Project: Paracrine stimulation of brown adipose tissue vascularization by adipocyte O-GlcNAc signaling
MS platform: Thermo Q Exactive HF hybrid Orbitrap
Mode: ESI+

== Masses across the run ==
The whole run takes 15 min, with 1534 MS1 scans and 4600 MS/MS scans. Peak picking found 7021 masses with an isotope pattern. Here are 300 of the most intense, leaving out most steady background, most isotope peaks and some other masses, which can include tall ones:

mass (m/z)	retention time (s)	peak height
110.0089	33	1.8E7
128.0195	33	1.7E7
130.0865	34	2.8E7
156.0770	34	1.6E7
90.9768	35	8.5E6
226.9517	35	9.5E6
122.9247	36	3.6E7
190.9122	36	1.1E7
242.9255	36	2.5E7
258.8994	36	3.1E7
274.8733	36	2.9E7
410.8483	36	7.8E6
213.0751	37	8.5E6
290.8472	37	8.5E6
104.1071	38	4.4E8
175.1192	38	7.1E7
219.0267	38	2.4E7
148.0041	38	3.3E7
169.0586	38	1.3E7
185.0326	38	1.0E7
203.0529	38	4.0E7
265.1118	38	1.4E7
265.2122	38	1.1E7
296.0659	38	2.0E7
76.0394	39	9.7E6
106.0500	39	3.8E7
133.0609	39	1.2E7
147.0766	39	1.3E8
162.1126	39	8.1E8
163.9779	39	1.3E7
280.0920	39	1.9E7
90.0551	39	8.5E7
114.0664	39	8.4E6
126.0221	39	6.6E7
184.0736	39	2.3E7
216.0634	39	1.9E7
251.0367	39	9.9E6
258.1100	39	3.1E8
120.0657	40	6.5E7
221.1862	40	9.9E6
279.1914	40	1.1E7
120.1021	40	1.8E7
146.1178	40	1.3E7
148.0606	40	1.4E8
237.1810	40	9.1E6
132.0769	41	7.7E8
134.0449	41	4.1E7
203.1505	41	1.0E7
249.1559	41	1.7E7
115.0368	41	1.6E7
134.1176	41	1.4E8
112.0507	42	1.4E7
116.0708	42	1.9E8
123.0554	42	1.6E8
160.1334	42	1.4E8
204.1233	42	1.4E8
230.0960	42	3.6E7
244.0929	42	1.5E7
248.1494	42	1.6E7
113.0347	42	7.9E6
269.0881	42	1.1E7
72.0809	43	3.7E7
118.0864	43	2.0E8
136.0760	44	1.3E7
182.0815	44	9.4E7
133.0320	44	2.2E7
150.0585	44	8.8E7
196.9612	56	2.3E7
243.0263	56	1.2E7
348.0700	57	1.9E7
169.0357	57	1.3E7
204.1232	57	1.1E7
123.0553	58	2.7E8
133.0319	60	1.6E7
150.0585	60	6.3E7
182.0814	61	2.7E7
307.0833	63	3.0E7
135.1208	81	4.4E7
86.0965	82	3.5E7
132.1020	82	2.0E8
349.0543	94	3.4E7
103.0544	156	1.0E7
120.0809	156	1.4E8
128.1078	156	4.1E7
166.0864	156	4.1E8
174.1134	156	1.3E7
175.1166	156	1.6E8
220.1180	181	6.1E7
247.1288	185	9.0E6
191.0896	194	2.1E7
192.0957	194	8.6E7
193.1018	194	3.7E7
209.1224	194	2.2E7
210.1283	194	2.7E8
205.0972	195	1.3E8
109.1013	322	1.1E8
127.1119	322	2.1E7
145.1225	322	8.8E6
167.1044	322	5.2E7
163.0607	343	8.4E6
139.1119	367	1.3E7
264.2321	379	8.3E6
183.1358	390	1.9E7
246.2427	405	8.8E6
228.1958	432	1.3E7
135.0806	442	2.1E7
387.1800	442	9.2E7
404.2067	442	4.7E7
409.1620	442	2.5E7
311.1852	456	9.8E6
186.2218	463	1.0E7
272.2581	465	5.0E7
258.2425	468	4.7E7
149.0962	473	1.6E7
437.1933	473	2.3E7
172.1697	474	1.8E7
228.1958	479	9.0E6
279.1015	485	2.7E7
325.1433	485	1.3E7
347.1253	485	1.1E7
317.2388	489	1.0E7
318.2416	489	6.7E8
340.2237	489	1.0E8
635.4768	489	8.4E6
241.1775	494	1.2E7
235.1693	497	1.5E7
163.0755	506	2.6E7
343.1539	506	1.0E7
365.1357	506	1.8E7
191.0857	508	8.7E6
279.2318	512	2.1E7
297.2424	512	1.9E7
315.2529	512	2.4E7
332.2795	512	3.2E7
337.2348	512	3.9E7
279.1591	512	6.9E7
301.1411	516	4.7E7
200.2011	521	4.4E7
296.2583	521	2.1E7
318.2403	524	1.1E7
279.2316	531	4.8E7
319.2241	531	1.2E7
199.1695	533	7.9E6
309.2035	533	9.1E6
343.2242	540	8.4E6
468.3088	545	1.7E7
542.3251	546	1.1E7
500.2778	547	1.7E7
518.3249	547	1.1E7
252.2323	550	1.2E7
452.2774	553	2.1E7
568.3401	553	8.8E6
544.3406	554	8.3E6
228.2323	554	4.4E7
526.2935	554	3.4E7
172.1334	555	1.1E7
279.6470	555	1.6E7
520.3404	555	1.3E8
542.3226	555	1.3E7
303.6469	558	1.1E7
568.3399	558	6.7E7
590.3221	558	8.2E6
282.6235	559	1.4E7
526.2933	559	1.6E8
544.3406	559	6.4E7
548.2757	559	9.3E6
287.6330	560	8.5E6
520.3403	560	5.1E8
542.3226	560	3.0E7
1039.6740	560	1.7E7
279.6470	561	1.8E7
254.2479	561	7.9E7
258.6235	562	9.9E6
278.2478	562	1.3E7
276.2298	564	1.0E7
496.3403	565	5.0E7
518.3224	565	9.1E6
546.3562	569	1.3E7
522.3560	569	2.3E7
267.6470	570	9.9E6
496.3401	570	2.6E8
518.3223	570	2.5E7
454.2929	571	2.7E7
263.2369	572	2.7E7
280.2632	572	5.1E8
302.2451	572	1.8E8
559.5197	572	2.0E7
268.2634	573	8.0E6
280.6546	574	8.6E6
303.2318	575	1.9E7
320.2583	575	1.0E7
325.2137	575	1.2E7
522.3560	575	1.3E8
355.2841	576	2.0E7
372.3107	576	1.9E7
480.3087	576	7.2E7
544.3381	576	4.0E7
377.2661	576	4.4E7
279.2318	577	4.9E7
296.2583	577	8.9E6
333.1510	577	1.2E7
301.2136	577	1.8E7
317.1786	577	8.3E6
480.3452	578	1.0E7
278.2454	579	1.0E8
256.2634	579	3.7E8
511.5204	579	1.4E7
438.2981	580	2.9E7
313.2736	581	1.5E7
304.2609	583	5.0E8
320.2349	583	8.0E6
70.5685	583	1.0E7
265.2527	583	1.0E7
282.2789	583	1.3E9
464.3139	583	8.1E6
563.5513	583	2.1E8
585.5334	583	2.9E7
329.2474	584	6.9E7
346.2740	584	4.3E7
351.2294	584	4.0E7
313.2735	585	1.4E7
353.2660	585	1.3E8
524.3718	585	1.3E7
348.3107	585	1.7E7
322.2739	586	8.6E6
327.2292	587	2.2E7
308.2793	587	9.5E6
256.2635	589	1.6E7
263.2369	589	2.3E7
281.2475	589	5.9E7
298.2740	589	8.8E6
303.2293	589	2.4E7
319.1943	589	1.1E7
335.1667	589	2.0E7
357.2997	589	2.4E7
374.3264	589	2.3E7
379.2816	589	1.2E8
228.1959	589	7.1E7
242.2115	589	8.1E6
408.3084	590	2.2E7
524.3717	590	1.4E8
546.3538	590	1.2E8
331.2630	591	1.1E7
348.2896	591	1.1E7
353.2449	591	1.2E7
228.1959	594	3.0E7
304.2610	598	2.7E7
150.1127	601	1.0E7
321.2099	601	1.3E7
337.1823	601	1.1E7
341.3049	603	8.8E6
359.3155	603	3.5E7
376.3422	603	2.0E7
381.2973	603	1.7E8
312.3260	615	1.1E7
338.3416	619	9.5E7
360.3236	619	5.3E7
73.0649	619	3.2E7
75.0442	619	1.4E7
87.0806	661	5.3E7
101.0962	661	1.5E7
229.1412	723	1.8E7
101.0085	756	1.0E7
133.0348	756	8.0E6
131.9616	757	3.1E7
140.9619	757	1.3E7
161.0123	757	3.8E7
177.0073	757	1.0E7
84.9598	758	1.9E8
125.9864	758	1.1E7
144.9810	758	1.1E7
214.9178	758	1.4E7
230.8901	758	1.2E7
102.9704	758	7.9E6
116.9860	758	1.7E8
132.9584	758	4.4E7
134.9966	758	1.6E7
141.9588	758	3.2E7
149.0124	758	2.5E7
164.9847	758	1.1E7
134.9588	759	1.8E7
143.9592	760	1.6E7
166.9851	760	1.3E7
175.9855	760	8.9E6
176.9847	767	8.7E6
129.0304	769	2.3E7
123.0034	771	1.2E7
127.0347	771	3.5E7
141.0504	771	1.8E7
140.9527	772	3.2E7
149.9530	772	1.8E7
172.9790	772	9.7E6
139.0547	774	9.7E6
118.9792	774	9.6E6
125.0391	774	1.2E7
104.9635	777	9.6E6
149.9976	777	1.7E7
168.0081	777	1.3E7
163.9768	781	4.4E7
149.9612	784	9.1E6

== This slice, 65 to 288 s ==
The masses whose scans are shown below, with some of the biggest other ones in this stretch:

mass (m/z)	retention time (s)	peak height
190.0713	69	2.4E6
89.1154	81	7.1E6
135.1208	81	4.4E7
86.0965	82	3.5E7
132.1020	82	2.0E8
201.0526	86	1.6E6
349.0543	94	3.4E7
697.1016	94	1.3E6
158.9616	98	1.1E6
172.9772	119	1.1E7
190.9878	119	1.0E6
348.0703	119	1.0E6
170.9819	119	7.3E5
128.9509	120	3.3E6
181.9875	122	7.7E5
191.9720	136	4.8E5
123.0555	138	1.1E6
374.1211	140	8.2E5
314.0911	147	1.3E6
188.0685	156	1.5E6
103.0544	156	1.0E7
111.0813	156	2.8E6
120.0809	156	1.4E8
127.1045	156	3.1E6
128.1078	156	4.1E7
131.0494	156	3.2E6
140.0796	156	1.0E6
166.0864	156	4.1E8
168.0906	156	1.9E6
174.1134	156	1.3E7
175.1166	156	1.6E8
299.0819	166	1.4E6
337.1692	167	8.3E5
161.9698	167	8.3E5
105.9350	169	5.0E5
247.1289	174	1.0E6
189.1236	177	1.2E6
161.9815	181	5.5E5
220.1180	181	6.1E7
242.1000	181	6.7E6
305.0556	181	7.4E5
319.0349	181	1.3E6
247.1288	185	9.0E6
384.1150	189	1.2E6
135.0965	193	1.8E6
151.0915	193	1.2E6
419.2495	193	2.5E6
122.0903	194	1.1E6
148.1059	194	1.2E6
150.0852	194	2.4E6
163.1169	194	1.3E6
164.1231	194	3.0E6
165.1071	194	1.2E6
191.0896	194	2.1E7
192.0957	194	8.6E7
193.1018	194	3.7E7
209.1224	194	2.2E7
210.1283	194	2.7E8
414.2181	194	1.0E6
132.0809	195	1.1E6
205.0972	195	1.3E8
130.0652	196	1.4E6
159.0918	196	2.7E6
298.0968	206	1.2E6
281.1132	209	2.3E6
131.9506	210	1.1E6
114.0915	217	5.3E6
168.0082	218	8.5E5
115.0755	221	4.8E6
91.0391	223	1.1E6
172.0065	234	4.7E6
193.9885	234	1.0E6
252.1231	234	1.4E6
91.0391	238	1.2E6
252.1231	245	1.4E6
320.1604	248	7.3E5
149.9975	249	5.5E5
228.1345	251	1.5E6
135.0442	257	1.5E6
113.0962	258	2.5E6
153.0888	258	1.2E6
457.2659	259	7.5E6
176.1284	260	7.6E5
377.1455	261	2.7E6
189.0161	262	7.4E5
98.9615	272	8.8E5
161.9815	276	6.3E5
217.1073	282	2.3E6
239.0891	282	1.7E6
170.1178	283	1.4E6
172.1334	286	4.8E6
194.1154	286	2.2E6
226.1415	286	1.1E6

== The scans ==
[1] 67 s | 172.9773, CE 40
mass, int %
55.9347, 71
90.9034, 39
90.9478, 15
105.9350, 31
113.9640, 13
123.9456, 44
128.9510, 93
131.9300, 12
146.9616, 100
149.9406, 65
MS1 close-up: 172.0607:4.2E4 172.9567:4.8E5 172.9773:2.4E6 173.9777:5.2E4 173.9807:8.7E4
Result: Reads as inorganic or metal-containing ion. Confidence 0.80.

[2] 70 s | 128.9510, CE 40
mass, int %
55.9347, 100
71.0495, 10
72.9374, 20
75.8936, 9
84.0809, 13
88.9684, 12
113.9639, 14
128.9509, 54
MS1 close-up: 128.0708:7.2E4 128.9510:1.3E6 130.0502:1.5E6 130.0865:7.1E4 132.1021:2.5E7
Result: Reads as inorganic or metal-containing ion. Confidence 0.80.

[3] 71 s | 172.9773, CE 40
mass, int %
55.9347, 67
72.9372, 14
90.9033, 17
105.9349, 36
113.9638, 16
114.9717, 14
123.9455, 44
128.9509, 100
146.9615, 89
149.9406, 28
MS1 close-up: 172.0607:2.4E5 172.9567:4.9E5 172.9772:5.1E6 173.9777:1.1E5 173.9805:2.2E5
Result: Reads as inorganic or metal-containing ion. Confidence 0.80.

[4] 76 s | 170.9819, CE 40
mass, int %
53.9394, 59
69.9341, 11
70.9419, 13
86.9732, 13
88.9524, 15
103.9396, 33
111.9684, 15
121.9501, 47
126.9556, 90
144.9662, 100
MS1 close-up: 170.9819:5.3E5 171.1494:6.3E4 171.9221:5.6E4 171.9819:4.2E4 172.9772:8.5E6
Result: Reads as inorganic or metal-containing ion. Confidence 0.80.

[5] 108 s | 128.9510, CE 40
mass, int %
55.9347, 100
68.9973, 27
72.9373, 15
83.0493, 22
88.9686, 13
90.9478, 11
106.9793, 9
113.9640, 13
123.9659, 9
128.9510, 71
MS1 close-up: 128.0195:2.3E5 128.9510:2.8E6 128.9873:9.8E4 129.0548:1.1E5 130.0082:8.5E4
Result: Reads as inorganic or metal-containing ion. Confidence 0.80.

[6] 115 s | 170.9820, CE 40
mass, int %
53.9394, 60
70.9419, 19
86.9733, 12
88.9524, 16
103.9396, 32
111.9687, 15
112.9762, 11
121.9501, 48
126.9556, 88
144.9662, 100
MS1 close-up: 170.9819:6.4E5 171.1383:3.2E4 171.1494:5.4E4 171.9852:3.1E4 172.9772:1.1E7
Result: Reads as inorganic or metal-containing ion. Confidence 0.80.

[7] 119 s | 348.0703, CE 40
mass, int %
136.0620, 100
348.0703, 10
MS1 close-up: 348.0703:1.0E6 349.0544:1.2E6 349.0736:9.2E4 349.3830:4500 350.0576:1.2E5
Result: Tentatively adenosine 5'-monophosphate, Nc1ncnc2c1ncn2C1OC(COP(=O)(O)O)C(O)C1O (C10H14N5O7P, [M+H]+). Confidence 0.54. Likely class: Purine nucleotides.
Possible structures for C10H14N5O7P [M+H]+ (probability):
adenosine 5'-monophosphate, Nc1ncnc2c1ncn2C1OC(COP(=O)(O)O)C(O)C1O 54%
2'-Adenylic acid, Nc1ncnc2c1ncn2C1OC(CO)C(O)C1OP(=O)(O)O 5%
3'-AMP, Nc1ncnc2c1ncn2C1OC(CO)C(OP(=O)(O)O)C1O 4%
7-(5-O-phosphono-ribofuranosyl)-7H-purin-2-amine, N=c1nc2ncn(C3OC(COP(=O)(O)O)C(O)C3O)c2c[nH]1 3%
none of these 34%

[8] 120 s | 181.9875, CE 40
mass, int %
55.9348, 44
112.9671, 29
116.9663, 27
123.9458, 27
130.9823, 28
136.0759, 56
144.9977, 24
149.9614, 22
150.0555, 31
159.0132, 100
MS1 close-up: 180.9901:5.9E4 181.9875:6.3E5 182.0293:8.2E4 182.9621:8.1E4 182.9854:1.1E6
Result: Reads as inorganic or metal-containing ion. This scan alone may not settle the call. Confidence 0.78.

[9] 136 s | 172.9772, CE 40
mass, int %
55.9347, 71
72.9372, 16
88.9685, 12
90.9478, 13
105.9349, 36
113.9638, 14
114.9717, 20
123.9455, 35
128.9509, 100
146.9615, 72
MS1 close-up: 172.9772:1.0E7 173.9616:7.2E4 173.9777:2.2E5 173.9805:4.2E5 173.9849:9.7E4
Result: Reads as inorganic or metal-containing ion. Confidence 0.80.

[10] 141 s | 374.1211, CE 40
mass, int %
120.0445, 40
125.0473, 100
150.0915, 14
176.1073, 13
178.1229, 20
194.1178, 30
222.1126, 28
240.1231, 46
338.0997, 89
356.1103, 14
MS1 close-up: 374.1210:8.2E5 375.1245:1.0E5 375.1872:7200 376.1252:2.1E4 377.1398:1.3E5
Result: Losses from the precursor: H2O to 356.1103, 2 H2O to 338.0997. Candidate ion formulas, none certain: C17H21NNaO7+ 0.53; C14H20N3O9+ 0.17. The first would be C17H21NO7 as [M+Na]+. Assuming C17H21NNaO7+: assigned ions: 240.1231 C12H18NO4+, 120.0445 C7H6NO+. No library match.

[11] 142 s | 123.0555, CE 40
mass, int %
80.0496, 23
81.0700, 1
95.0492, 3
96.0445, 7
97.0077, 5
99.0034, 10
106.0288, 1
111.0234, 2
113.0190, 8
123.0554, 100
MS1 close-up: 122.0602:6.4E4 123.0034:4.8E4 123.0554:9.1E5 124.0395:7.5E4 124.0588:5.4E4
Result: Losses from the precursor: HCN to 96.0445, HNCO to 80.0496. Fragment formulas: 96.0445 C5H6NO+, 80.0496 C5H6N+. [M+H]+ of C6H6N2O, probably Nicotinamide, NC(=O)c1cccnc1. Confidence 0.72. Likely class: Pyridines and derivatives.
Possible structures for C6H6N2O [M+H]+ (probability):
Nicotinamide, NC(=O)c1cccnc1 72%
none of these 28%

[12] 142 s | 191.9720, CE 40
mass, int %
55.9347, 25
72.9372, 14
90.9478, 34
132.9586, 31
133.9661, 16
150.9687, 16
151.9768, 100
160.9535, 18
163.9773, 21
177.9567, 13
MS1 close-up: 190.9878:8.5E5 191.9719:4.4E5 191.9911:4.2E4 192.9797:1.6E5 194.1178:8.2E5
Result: Reads as inorganic or metal-containing ion. Confidence 0.80.

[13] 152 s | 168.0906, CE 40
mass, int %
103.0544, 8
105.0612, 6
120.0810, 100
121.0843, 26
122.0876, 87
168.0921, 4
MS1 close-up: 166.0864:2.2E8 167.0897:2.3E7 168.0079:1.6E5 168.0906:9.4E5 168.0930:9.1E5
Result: No formula scored well. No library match. The spectrum may be mixed.

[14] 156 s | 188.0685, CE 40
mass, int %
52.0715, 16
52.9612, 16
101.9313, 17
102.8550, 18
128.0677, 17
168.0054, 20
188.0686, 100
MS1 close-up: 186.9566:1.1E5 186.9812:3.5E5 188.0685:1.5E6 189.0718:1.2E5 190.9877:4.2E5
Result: Ion formula C9H11NNaO2+; adduct and structure open. Another ion of the same compound would help confirm this.

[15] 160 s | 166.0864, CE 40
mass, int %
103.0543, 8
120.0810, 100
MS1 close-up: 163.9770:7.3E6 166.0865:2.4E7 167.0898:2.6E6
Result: Neutral losses: CH2O2 (formic acid (or H2O + CO)) to 120.0810. Marker ions: 120.0810 phenylalanine immonium. Putatively Phenylalanine (C9H11NO2, [M+H]+): NC(Cc1ccccc1)C(=O)O

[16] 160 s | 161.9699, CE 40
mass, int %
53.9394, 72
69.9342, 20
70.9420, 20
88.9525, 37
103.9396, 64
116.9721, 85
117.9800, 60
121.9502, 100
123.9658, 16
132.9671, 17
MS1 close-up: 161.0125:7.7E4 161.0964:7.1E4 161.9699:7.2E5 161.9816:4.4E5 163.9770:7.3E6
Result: Reads as inorganic or metal-containing ion. Confidence 0.80.

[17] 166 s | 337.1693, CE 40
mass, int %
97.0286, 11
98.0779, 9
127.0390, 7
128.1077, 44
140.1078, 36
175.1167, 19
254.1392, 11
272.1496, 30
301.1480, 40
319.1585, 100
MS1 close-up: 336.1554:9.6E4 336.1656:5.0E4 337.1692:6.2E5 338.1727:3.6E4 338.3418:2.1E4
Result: Losses from the precursor: H2O to 319.1585, 2 H2O to 301.1480, C6H10O5 to 175.1167. No formula scored well. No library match.

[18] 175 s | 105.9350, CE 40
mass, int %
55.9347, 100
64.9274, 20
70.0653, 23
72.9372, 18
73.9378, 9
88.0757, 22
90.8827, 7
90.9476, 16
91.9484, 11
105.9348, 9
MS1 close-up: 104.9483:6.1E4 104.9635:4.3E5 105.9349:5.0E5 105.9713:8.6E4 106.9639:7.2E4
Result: Reads as inorganic or metal-containing ion. Confidence 0.80.

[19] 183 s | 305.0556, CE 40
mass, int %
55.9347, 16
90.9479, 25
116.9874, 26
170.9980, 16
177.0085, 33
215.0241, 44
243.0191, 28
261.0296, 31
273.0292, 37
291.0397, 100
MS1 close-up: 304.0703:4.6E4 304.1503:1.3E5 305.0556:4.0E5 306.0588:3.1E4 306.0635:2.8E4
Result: Reads as iron adduct ion (FeC10H19NO6+). Confidence 0.83.

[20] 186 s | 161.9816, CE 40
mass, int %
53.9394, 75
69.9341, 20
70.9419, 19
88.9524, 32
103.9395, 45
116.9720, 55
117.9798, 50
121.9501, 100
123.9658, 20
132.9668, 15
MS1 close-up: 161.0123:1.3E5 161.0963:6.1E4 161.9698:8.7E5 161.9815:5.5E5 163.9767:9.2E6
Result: Reads as inorganic or metal-containing ion. Confidence 0.80. The spectrum may be mixed.

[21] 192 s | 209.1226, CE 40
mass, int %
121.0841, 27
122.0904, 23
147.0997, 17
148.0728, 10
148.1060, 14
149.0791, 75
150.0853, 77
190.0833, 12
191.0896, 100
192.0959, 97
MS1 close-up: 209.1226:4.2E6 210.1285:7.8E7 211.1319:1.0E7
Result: Losses from the precursor: NH3 to 192.0959. No formula scored well. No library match.

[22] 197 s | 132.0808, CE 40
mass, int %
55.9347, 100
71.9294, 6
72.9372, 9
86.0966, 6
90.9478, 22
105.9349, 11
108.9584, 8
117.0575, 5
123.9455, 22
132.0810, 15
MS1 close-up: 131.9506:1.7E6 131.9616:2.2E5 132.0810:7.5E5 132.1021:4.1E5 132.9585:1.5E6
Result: Best ion formula, uncertain: C9H10N+. Much of the strong signal is not assigned to this ion. The spectrum may be mixed.

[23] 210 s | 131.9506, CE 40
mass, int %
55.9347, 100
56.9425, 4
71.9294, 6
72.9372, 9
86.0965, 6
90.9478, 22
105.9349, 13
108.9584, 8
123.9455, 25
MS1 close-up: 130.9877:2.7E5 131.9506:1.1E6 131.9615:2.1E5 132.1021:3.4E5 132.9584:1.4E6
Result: Reads as inorganic or metal-containing ion. Confidence 0.80.

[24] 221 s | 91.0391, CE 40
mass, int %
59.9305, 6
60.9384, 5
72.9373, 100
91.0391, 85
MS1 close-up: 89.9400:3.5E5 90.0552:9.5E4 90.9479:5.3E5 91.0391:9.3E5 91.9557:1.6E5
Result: Ion C3H7O3+, likely [M+H]+ of C3H6O3; structure open.

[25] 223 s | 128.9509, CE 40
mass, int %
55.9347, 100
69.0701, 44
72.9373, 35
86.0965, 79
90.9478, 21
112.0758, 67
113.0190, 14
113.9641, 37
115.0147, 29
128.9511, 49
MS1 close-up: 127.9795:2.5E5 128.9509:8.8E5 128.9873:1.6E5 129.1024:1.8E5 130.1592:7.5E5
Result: Reads as iron adduct ion (FeC2H3NO2+). Confidence 0.97.

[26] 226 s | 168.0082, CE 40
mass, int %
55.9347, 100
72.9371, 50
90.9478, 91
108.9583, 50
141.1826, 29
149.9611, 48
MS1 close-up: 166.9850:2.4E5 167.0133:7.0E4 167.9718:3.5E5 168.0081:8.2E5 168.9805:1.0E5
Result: Reads as inorganic or metal-containing ion. Confidence 0.80.

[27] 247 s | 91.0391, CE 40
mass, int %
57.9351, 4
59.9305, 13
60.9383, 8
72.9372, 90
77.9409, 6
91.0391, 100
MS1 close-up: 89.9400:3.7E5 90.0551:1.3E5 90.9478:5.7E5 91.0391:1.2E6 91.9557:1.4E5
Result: Ion C3H7O3+, likely [M+H]+ of C3H6O3; structure open.

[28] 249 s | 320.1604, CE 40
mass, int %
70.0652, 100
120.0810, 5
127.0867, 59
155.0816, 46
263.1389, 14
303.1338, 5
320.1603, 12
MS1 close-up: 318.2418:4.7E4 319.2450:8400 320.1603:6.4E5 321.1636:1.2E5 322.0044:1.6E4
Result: Peaks explained: 263.1389 C14H19N2O3+, 155.0816 C7H11N2O2+, 127.0867 C6H11N2O+, 70.0652 C4H8N+. [M+H]+ of C16H21N3O4; probably Gly-Pro-Phe, NCC(=O)N1CCCC1C(=O)NC(Cc1ccccc1)C(=O)O or a near isomer. Confidence 0.78. Likely class: Polypeptides.

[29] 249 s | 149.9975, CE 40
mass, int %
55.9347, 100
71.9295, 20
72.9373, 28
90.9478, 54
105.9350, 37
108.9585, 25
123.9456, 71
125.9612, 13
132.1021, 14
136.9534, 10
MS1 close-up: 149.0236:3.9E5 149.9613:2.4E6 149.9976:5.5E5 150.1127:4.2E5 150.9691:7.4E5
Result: Reads as inorganic or metal-containing ion. Confidence 0.80. The spectrum may be mixed.

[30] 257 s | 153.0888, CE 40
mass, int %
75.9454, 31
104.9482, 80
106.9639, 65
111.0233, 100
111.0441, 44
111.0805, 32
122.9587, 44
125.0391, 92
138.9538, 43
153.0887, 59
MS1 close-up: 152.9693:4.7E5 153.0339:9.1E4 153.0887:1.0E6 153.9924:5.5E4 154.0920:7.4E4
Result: No formula scored well. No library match.

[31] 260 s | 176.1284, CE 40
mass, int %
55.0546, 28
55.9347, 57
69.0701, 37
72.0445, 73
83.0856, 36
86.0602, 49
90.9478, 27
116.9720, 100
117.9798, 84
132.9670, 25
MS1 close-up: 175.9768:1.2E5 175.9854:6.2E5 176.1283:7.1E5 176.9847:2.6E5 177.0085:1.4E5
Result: No formula scored well. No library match. The spectrum may be mixed.

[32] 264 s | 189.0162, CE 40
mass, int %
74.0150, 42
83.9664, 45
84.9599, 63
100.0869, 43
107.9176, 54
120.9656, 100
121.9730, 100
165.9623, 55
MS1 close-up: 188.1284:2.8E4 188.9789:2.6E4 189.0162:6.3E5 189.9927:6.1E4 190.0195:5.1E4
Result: Reads as inorganic or metal-containing ion. Confidence 0.65.

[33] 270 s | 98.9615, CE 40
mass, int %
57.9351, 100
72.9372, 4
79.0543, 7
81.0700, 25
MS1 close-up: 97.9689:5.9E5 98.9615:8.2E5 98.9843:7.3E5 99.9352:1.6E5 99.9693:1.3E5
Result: Reads as inorganic or metal-containing ion. Confidence 0.80. The spectrum may be mixed.

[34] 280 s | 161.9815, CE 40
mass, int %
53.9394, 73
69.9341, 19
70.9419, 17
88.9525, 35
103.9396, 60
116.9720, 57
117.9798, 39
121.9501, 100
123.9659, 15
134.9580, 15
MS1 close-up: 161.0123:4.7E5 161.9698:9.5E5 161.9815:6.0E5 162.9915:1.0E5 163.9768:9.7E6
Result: Reads as inorganic or metal-containing ion. Confidence 0.80. The spectrum may be mixed.

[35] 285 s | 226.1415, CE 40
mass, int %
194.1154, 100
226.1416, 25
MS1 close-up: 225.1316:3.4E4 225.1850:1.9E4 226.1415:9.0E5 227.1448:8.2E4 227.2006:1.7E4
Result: Losses from the precursor: CH4O to 194.1154. Candidate ion formulas, none certain: C10H21NNaO3+ 0.13. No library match.

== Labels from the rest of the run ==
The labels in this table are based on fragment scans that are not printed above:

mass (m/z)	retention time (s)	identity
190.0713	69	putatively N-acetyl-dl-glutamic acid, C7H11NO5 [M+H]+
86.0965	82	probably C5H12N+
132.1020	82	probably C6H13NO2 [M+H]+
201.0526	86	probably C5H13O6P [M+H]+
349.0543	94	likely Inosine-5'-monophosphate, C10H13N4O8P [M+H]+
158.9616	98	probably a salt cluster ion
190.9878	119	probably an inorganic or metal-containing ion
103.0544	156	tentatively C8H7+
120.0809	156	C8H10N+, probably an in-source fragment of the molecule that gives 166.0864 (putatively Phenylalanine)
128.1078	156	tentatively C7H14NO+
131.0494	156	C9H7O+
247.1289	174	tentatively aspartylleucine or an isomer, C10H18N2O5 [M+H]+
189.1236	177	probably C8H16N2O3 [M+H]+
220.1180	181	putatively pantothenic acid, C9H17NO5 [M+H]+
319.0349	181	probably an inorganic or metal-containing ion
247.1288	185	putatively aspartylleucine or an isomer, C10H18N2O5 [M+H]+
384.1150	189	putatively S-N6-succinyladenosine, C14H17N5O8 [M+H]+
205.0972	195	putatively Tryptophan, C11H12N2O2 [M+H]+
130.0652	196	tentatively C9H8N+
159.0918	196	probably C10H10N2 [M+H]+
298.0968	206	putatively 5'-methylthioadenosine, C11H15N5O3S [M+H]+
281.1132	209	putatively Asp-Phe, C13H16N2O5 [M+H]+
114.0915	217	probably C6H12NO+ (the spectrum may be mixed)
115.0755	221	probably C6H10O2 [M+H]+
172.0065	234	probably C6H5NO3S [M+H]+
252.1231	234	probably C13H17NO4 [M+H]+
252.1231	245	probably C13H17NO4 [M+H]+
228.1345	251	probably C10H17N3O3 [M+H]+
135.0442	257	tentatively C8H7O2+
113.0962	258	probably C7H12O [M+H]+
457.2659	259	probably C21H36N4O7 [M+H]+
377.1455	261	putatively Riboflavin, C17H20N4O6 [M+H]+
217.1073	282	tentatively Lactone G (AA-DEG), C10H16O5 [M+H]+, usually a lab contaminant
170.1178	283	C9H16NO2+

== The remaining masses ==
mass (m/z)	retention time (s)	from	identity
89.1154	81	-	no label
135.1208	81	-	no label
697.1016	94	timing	probably [2M+H]+ of the molecule that gives 349.0543 (likely Inosine-5'-monophosphate)
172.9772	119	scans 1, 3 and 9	probably an inorganic or metal-containing ion
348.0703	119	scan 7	tentatively adenosine 5'-monophosphate, C10H14N5O7P [M+H]+
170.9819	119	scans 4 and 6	probably an inorganic or metal-containing ion
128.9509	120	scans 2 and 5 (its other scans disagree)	probably an inorganic or metal-containing ion
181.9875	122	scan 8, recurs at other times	probably an inorganic or metal-containing ion (perhaps background, or a peak's tail)
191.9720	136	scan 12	probably an inorganic or metal-containing ion
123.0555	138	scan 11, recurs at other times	likely Nicotinamide, C6H6N2O [M+H]+ (perhaps background, or a peak's tail)
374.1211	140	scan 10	no label
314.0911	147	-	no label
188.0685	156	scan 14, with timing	probably [M+Na]+ of the molecule that gives 166.0864 (putatively Phenylalanine)
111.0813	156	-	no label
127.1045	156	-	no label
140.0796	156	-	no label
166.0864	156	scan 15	putatively Phenylalanine, C9H11NO2 [M+H]+
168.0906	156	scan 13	no label
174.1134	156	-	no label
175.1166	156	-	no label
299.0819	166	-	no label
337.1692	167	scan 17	no label
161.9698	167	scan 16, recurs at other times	probably an inorganic or metal-containing ion (perhaps background, or a peak's tail)
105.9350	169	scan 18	probably an inorganic or metal-containing ion
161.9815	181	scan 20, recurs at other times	probably an inorganic or metal-containing ion (perhaps background, or a peak's tail)
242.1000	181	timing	probably [M+Na]+ of the molecule that gives 220.1180 (putatively pantothenic acid)
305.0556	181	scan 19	probably an iron adduct ion
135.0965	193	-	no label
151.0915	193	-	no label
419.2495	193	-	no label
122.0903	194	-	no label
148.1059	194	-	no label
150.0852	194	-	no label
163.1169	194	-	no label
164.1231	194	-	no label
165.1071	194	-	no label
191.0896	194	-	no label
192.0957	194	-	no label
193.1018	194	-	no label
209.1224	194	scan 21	no label
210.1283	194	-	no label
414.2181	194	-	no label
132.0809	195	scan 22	tentatively C9H10N+ (the spectrum may be mixed)
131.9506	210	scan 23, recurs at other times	probably an inorganic or metal-containing ion (perhaps background, or a peak's tail)
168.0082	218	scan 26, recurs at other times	probably an inorganic or metal-containing ion (perhaps background, or a peak's tail)
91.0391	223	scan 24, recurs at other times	probably C3H6O3 [M+H]+ (perhaps background, or a peak's tail)
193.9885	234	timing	probably [M+Na]+ of the molecule that gives 172.0065 (C6H5NO3S)
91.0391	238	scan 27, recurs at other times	probably C3H6O3 [M+H]+ (perhaps background, or a peak's tail)
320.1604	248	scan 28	likely Gly-Pro-Phe or an isomer, C16H21N3O4 [M+H]+
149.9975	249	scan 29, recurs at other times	probably an inorganic or metal-containing ion (perhaps background, or a peak's tail)
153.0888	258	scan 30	no label
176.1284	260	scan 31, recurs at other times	no label (perhaps background, or a peak's tail)
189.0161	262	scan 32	probably an inorganic or metal-containing ion
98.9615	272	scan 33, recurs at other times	probably an inorganic or metal-containing ion (perhaps background, or a peak's tail)
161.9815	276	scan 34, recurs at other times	probably an inorganic or metal-containing ion (perhaps background, or a peak's tail)
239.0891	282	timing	probably [M+Na]+ of the molecule that gives 217.1073 (tentatively Lactone G (AA-DEG)), usually a lab contaminant
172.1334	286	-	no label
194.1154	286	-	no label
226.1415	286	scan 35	no label

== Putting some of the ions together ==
- At 94 s, 2 masses probably come from one molecule, likely Inosine-5'-monophosphate (C10H13N4O8P): 349.0543 [M+H]+ and 697.1016 [2M+H]+.
- At 156 s, 3 masses probably come from one molecule, putatively Phenylalanine (C9H11NO2): 166.0864 [M+H]+, 188.0685 [M+Na]+ and 120.0809 fragment.
- At 181 s, 2 masses probably come from one molecule, putatively pantothenic acid (C9H17NO5): 220.1180 [M+H]+ and 242.1000 [M+Na]+.
- At 234 s, 2 masses probably come from one molecule, C6H5NO3S: 172.0065 [M+H]+ and 193.9885 [M+Na]+.
- At 282 s, 2 masses probably come from one molecule, tentatively Lactone G (AA-DEG) (C10H16O5), usually a lab contaminant: 217.1073 [M+H]+ and 239.0891 [M+Na]+.